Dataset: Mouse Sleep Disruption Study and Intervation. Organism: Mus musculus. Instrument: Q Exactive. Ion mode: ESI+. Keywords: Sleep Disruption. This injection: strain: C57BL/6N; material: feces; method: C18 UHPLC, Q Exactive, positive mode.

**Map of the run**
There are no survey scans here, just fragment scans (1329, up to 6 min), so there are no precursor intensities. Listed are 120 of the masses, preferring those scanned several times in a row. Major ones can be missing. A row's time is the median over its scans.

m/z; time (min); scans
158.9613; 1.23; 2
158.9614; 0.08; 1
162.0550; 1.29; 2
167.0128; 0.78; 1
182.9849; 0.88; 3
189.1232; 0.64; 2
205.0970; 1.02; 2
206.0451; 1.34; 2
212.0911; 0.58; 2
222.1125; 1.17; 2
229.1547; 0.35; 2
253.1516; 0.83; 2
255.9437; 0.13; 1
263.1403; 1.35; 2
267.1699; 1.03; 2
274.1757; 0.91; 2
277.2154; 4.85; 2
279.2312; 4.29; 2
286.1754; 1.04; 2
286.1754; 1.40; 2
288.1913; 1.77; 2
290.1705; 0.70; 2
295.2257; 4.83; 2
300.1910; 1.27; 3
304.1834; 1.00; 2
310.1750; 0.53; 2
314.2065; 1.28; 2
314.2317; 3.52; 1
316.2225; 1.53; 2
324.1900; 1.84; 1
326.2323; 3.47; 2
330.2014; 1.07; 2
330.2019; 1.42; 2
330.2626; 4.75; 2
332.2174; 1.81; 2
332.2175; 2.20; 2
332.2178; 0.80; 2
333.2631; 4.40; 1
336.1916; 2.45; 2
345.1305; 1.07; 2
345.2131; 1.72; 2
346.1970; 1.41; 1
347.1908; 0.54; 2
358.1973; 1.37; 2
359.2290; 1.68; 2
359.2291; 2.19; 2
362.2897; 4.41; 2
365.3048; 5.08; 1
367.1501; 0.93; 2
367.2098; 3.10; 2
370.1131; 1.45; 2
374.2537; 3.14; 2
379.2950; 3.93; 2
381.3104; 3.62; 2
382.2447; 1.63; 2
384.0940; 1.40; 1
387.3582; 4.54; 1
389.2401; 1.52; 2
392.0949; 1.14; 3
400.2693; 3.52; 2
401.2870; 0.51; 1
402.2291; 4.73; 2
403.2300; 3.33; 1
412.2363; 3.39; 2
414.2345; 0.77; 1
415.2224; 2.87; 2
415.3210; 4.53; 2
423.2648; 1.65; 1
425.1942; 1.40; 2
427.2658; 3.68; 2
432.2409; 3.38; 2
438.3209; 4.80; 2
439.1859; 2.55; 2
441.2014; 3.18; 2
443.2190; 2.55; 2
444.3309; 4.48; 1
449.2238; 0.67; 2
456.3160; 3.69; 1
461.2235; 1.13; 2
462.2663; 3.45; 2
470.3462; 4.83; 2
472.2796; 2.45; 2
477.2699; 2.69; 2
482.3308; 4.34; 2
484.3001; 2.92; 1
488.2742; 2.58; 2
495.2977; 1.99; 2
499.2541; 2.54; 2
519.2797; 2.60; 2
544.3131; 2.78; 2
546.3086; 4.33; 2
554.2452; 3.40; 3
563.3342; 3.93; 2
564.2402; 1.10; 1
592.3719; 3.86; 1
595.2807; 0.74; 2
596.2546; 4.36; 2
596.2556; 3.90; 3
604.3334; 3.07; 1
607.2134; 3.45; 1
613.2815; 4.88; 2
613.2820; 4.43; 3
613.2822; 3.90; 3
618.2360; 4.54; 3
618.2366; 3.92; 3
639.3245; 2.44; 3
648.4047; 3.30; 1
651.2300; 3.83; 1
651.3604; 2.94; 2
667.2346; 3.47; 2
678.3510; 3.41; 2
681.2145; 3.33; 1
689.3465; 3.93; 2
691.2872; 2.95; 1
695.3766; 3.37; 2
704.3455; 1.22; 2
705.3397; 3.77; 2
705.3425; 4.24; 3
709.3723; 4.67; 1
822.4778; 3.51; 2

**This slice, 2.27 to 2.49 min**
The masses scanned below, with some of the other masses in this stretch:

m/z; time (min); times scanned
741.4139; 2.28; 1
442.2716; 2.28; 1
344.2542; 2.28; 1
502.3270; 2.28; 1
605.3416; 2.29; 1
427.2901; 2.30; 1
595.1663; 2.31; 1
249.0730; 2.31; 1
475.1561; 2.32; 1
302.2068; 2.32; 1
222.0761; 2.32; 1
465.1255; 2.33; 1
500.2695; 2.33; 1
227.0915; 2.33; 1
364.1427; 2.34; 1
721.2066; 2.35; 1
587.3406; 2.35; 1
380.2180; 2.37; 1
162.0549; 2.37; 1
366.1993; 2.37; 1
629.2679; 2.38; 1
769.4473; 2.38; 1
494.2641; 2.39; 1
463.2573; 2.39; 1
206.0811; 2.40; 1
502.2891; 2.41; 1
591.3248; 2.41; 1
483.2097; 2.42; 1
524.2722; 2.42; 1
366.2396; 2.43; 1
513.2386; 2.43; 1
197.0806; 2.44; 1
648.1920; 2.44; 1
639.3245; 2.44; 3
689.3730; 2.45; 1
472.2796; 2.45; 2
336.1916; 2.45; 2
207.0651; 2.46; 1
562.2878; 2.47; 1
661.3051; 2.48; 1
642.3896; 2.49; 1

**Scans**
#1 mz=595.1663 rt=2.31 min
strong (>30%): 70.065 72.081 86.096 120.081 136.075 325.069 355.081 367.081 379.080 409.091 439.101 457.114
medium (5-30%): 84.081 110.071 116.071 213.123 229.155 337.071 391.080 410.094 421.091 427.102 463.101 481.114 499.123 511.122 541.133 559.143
Losses from the precursor: 2 H2O to 559.143, 3 H2O to 541.133. Small ions: 120.081 C8H10N+, 116.071 C5H10NO2+, 86.096 C5H12N+, 84.081 C5H10N+, 72.081 C4H10N+, 70.065 C4H8N+. Often a marker: 120.081 (phenylalanine immonium), 86.096 (leucine or isoleucine immonium), 84.081 (lysine or pipecolate immonium); isomers are possible.

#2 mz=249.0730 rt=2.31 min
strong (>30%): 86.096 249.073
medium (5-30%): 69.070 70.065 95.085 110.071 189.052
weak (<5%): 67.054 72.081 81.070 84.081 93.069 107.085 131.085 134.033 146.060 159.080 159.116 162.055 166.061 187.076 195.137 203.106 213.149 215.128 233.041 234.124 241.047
Losses from the precursor: C2H4O2 to 189.052. Small ions: 107.085 C8H11+, 95.085 C7H11+, 93.069 C7H9+, 86.096 C5H12N+, 84.081 C5H10N+, 81.070 C6H9+, 72.081 C4H10N+, 69.070 C5H9+, 67.054 C5H7+. Often a marker: 86.096 (leucine or isoleucine immonium); isomers are possible.

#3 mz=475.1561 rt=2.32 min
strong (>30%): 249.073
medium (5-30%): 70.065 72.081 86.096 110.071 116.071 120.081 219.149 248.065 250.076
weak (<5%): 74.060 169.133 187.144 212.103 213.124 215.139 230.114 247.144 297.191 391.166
Small ions: 120.081 C8H10N+, 116.071 C5H10NO2+, 86.096 C5H12N+, 72.081 C4H10N+, 70.065 C4H8N+. Often a marker: 120.081 (phenylalanine immonium), 86.096 (leucine or isoleucine immonium), 70.065 (proline immonium); isomers are possible.

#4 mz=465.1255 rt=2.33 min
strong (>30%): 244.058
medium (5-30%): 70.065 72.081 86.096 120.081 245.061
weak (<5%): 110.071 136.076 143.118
Small ions: 120.081 C8H10N+, 86.096 C5H12N+, 72.081 C4H10N+, 70.065 C4H8N+. Often a marker: 120.081 (phenylalanine immonium); isomers are possible. Tentative formulas, best first: C19H21N4O10+ 0.16.

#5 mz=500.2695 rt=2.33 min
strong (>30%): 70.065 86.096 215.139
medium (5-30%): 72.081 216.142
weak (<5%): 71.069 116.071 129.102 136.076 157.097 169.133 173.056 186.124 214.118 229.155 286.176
Best ion formula, uncertain: C22H38N5O8+. Confidence 0.82.
Assigned peaks:
- 70.065 C4H8N+
- 72.081 C4H10N+
- 86.096 C5H12N+
- 215.139 C10H19N2O3+
- 229.155 C11H21N2O3+

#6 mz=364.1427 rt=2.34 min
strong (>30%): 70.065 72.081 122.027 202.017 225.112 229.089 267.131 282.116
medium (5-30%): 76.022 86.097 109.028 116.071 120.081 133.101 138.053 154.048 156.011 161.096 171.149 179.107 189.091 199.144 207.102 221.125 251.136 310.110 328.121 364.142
Likely calcium adduct ion: CaC17H26NO5+. Confidence 0.50.

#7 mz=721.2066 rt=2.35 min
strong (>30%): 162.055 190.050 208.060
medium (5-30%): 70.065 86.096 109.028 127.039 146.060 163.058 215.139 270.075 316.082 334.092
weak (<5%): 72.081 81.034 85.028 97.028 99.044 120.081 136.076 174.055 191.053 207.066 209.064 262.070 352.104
Small ions: 86.096 C5H12N+, 70.065 C4H8N+. Often a marker: 70.065 (proline immonium); isomers are possible.

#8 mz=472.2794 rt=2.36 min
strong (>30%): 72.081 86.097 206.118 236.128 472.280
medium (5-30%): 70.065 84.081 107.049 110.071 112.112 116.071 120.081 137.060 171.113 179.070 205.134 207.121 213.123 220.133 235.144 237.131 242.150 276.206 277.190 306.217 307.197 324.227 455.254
Likely formula C26H37N3O5 ([M+H]+, ion C26H38N3O5+). A better scan would help confirm this. Confidence 0.88.
Assigned peaks:
- 70.065 C4H8N+
- 72.081 C4H10N+
- 84.081 C5H10N+
- 86.097 C5H12N+
- 107.049 C7H7O+
- 110.071 C5H8N3+
- 112.112 C7H14N+
- 116.071 C5H10NO2+
- 120.081 C8H10N+
- 137.060 C8H9O2+
- 171.113 C8H15N2O2+
- 179.070 C10H11O3+
- 205.134 C12H17N2O+
- 206.118 C12H16NO2+
- 213.123 C10H17N2O3+
- 220.133 C13H18NO2+
- 235.144 C13H19N2O2+
- 236.128 C13H18NO3+
- 242.150 C11H20N3O3+
- 276.206 C16H26N3O+ (C10H12O4 lost)
- 277.190 C16H25N2O2+ (C10H13NO3 lost)
- 306.217 C17H28N3O2+ (C9H10O3 lost)
- 324.227 C17H30N3O3+ (C9H8O2 lost)
- 455.254 C26H35N2O5+ (NH3 lost)
- 472.280 C26H38N3O5+ (precursor)
Ranked candidates for C26H37N3O5 [M+H]+:
- COc1cc(CCC(=O)NCCCN(CCCCN)C(=O)CCc2ccc(O)cc2)ccc1O (in silico), p=11%
- COc1cc(CCC(=O)N(CCCCN)CCCNC(=O)CCc2ccc(O)cc2)ccc1O (in silico), p=4%
- other, p=85%

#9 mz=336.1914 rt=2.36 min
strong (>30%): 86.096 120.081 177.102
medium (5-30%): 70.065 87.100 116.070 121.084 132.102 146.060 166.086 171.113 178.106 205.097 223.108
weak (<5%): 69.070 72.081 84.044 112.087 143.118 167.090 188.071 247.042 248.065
[M+H]+ of C17H25N3O4; a weak lead is Ile-Gly-Phe, CCC(C)C(N)C(=O)NCC(=O)NC(Cc1ccccc1)C(=O)O or something close to it. Confidence 0.59. Class: Polypeptides.
Assigned peaks:
- 69.070 C5H9+
- 70.065 C4H8N+
- 72.081 C4H10N+
- 86.096 C5H12N+
- 112.087 C5H10N3+
- 116.070 C5H10NO2+
- 120.081 C8H10N+
- 132.102 C6H14NO2+
- 143.118 C7H15N2O+ (C10H11NO3 lost)
- 146.060 C9H8NO+ (C8H18N2O3 lost)
- 166.086 C9H12NO2+ (C8H14N2O2 lost)
- 171.113 C8H15N2O2+ (C9H11NO2 lost)
- 177.102 C10H13N2O+ (C7H13NO3 lost)
- 205.097 C11H13N2O2+ (C6H13NO2 lost)
- 223.108 C11H15N2O3+ (C6H11NO lost)

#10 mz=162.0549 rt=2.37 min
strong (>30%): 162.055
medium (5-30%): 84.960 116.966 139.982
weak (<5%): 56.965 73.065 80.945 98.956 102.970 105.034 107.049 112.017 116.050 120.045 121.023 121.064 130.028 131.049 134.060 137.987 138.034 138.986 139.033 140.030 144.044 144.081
The ion is C9H8NO2+. A better scan would help confirm this.

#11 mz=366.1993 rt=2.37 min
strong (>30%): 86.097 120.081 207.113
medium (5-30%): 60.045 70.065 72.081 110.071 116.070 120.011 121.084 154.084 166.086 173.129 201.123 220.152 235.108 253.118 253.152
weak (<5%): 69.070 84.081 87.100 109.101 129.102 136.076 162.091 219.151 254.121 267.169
[M+H]+ of C18H27N3O5; a weak lead is Ile-Ser-Phe, CCC(C)C(N)C(=O)NC(CO)C(=O)NC(Cc1ccccc1)C(=O)O or something close to it. Confidence 0.50. Class: Polypeptides.
Assigned peaks:
- 60.045 C2H6NO+
- 69.070 C5H9+
- 70.065 C4H8N+
- 72.081 C4H10N+
- 86.097 C5H12N+
- 110.071 C5H8N3+
- 116.070 C5H10NO2+
- 120.081 C8H10N+
- 136.076 C8H10NO+
- 166.086 C9H12NO2+
- 173.129 C8H17N2O2+ (C10H11NO3 lost)
- 201.123 C9H17N2O3+ (C9H11NO2 lost)
- 207.113 C11H15N2O2+ (C7H13NO3 lost)
- 235.108 C12H15N2O3+ (C6H13NO2 lost)
- 253.118 C12H17N2O4+ (C6H11NO lost)

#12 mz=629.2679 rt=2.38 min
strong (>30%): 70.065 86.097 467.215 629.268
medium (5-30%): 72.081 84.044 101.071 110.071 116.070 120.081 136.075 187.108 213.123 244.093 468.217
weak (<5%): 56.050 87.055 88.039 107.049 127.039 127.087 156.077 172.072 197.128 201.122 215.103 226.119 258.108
Losses from the precursor: C6H10O5 to 467.215. Small ions: 120.081 C8H10N+, 116.070 C5H10NO2+, 101.071 C4H9N2O+, 86.097 C5H12N+, 84.044 C4H6NO+, 72.081 C4H10N+, 70.065 C4H8N+. Often a marker: 86.097 (leucine or isoleucine immonium), 70.065 (proline immonium); isomers are possible.

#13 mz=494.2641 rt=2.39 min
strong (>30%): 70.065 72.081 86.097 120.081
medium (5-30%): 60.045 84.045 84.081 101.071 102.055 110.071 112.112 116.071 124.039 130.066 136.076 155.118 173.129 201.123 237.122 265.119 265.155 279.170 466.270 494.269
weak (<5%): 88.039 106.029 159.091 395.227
Comes out with scan 8, and the two masses fit one molecule, C26H37N3O5, as [M+H]+ there and [M+Na]+ here. Going by this scan only: Small ions: 130.066 C9H8N+, 120.081 C8H10N+, 116.071 C5H10NO2+, 112.112 C7H14N+, 102.055 C4H8NO2+, 101.071 C4H9N2O+, 86.097 C5H12N+, 84.081 C5H10N+, 84.045 C4H6NO+, 72.081 C4H10N+, 70.065 C4H8N+, 60.045 C2H6NO+. Often a marker: 120.081 (phenylalanine immonium), 86.097 (leucine or isoleucine immonium), 84.081 (lysine or pipecolate immonium); isomers are possible. Tentative formulas, best first: C28H36N3O5+ 0.09.

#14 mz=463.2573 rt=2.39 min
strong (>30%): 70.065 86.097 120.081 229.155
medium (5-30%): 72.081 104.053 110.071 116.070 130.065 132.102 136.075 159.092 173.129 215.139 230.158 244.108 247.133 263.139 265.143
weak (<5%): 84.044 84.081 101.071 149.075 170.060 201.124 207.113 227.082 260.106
Likely formula C23H34N4O6 ([M+H]+, ion C23H35N4O6+). Confidence 0.77.
Assigned peaks:
- 70.065 C4H8N+
- 72.081 C4H10N+
- 84.044 C4H6NO+
- 84.081 C5H10N+
- 86.097 C5H12N+
- 101.071 C4H9N2O+
- 110.071 C5H8N3+
- 116.070 C5H10NO2+
- 120.081 C8H10N+
- 130.065 C9H8N+
- 132.102 C6H14NO2+
- 136.075 C8H10NO+
- 159.092 C10H11N2+
- 170.060 C11H8NO+
- 173.129 C8H17N2O2+
- 201.124 C9H17N2O3+
- 207.113 C11H15N2O2+
- 215.139 C10H19N2O3+
- 227.082 C13H11N2O2+
- 229.155 C11H21N2O3+
- 244.108 C13H14N3O2+
- 247.133 C15H19O3+
- 263.139 C14H19N2O3+
- 265.143 C15H21O4+ (C8H14N4O2 lost)

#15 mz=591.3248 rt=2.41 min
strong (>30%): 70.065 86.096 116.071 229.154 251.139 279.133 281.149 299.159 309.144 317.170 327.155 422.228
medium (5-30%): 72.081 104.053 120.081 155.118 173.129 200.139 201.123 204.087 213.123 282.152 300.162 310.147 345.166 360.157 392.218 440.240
Likely formula C26H46N4O11 ([M+H]+, ion C26H47N4O11+). Confidence 0.76.
Assigned peaks:
- 70.065 C4H8N+
- 72.081 C4H10N+
- 86.096 C5H12N+
- 116.071 C5H10NO2+
- 120.081 C8H10N+
- 155.118 C8H15N2O+
- 173.129 C8H17N2O2+
- 200.139 C9H18N3O2+
- 201.123 C9H17N2O3+
- 204.087 C8H14NO5+
- 213.123 C10H17N2O3+
- 229.154 C11H21N2O3+
- 251.139 C13H19N2O3+
- 279.133 C14H19N2O4+
- 281.149 C14H21N2O4+
- 299.159 C14H23N2O5+
- 309.144 C15H21N2O5+
- 317.170 C14H25N2O6+
- 327.155 C15H23N2O6+
- 345.166 C15H25N2O7+
- 440.240 C21H34N3O7+ (C5H13NO4 lost)

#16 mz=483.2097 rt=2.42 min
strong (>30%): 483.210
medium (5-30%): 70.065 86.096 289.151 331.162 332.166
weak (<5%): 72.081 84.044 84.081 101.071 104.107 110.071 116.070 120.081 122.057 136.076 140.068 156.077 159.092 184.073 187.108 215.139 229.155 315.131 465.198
Small ions: 120.081 C8H10N+, 116.070 C5H10NO2+, 86.096 C5H12N+, 84.044 C4H6NO+, 72.081 C4H10N+, 70.065 C4H8N+. Often a marker: 70.065 (proline immonium); isomers are possible. Tentative formulas, best first: C24H32N2NaO7+ 0.09.

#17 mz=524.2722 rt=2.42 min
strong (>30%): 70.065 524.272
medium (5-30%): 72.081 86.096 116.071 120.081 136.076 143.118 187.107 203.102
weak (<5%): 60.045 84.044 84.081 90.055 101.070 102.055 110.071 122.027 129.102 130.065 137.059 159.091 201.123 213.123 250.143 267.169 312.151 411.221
Likely formula C27H39N3O6 ([M+Na]+, ion C27H39N3NaO6+). This ion alone may not settle the call. Confidence 0.78.
Assigned peaks:
- 60.045 C2H6NO+
- 70.065 C4H8N+
- 72.081 C4H10N+
- 84.044 C4H6NO+
- 84.081 C5H10N+
- 86.096 C5H12N+
- 101.070 C4H9N2O+
- 102.055 C4H8NO2+
- 110.071 C5H8N3+
- 116.071 C5H10NO2+
- 120.081 C8H10N+
- 129.102 C6H13N2O+
- 130.065 C9H8N+
- 136.076 C8H10NO+
- 143.118 C7H15N2O+
- 159.091 C10H11N2+
- 187.107 C8H15N2O3+
- 201.123 C9H17N2O3+
- 203.102 C8H15N2O4+
- 213.123 C10H17N2O3+
- 250.143 C14H20NO3+
- 312.151 C12H23N3NaO5+
- 524.272 C27H39N3NaO6+ (precursor)

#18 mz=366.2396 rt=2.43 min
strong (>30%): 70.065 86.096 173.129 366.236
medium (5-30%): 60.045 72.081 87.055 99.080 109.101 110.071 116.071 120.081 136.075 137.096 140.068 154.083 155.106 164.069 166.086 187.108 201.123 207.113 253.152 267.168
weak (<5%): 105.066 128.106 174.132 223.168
Small ions: 120.081 C8H10N+, 116.071 C5H10NO2+, 109.101 C8H13+, 105.066 C3H9N2O2+, 87.055 C3H7N2O+, 86.096 C5H12N+, 72.081 C4H10N+, 70.065 C4H8N+, 60.045 C2H6NO+. Often a marker: 120.081 (phenylalanine immonium), 86.096 (leucine or isoleucine immonium), 70.065 (proline immonium); isomers are possible.

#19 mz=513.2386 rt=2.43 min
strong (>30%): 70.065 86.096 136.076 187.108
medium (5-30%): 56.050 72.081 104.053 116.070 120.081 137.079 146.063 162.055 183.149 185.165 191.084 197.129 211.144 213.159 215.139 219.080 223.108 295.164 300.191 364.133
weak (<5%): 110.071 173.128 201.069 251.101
Small ions: 120.081 C8H10N+, 116.070 C5H10NO2+, 86.096 C5H12N+, 72.081 C4H10N+, 70.065 C4H8N+, 56.050 C3H6N+. Often a marker: 86.096 (leucine or isoleucine immonium), 70.065 (proline immonium); isomers are possible. Tentative formulas, best first: C19H37N4O12+ 0.09.

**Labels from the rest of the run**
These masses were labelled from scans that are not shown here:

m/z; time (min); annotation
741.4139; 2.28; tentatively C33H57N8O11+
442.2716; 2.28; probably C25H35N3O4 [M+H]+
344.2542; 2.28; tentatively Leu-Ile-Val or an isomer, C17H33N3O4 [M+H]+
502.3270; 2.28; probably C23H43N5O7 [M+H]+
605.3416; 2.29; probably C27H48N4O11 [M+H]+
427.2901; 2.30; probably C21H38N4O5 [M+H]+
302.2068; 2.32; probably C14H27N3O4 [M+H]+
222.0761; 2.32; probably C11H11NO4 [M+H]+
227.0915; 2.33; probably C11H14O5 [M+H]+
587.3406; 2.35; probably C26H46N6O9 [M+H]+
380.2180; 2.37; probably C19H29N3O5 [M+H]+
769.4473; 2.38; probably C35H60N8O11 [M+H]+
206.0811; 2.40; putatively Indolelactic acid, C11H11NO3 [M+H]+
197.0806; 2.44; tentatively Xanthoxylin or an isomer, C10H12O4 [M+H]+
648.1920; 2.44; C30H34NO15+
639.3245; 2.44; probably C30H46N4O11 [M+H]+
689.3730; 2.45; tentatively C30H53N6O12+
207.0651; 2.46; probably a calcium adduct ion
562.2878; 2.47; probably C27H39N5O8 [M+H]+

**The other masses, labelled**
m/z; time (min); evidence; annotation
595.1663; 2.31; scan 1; no label
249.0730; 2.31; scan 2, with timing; probably [M+Na]+ of the molecule that gives 227.0915 (C11H14O5)
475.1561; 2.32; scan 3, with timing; probably [2M+Na]+ of the molecule that gives 227.0915 (C11H14O5)
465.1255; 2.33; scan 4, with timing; probably [2M+Na]+ of the molecule that gives 222.0761 (C11H11NO4)
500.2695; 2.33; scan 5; tentatively C22H38N5O8+
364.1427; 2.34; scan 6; probably a calcium adduct ion
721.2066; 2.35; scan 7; no label
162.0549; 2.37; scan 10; probably C9H8NO2+
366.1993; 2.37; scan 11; tentatively Ile-Ser-Phe or an isomer, C18H27N3O5 [M+H]+
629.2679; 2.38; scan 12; no label
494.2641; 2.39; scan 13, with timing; probably [M+Na]+ of the molecule that gives 472.2796 (C26H37N3O5)
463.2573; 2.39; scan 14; probably C23H34N4O6 [M+H]+
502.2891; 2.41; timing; probably [M+H]+ of the molecule that gives 524.2722 (C27H39N3O6)
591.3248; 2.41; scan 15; probably C26H46N4O11 [M+H]+
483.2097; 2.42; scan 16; no label
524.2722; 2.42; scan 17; probably C27H39N3O6 [M+Na]+
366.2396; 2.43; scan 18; no label
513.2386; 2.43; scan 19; no label
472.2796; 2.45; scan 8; probably C26H37N3O5 [M+H]+
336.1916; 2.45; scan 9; tentatively Ile-Gly-Phe or an isomer, C17H25N3O4 [M+H]+
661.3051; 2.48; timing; probably [M+Na]+ of the molecule that gives 639.3245 (C30H46N4O11)
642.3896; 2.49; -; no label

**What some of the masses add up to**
- At 2.32 min, 2 masses probably come from one molecule, C11H11NO4: 222.0761 [M+H]+ and 465.1255 [2M+Na]+.
- At 2.33 min, 3 masses probably come from one molecule, C11H14O5: 227.0915 [M+H]+, 249.0730 [M+Na]+ and 475.1561 [2M+Na]+.
- At 2.42 min, 2 masses probably come from one molecule, C27H39N3O6: 524.2722 [M+Na]+ and 502.2891 [M+H]+.
- At 2.44 min, 2 masses probably come from one molecule, C30H46N4O11: 639.3245 [M+H]+ and 661.3051 [M+Na]+.
- At 2.45 min, 2 masses probably come from one molecule, C26H37N3O5: 472.2796 [M+H]+ and 494.2641 [M+Na]+.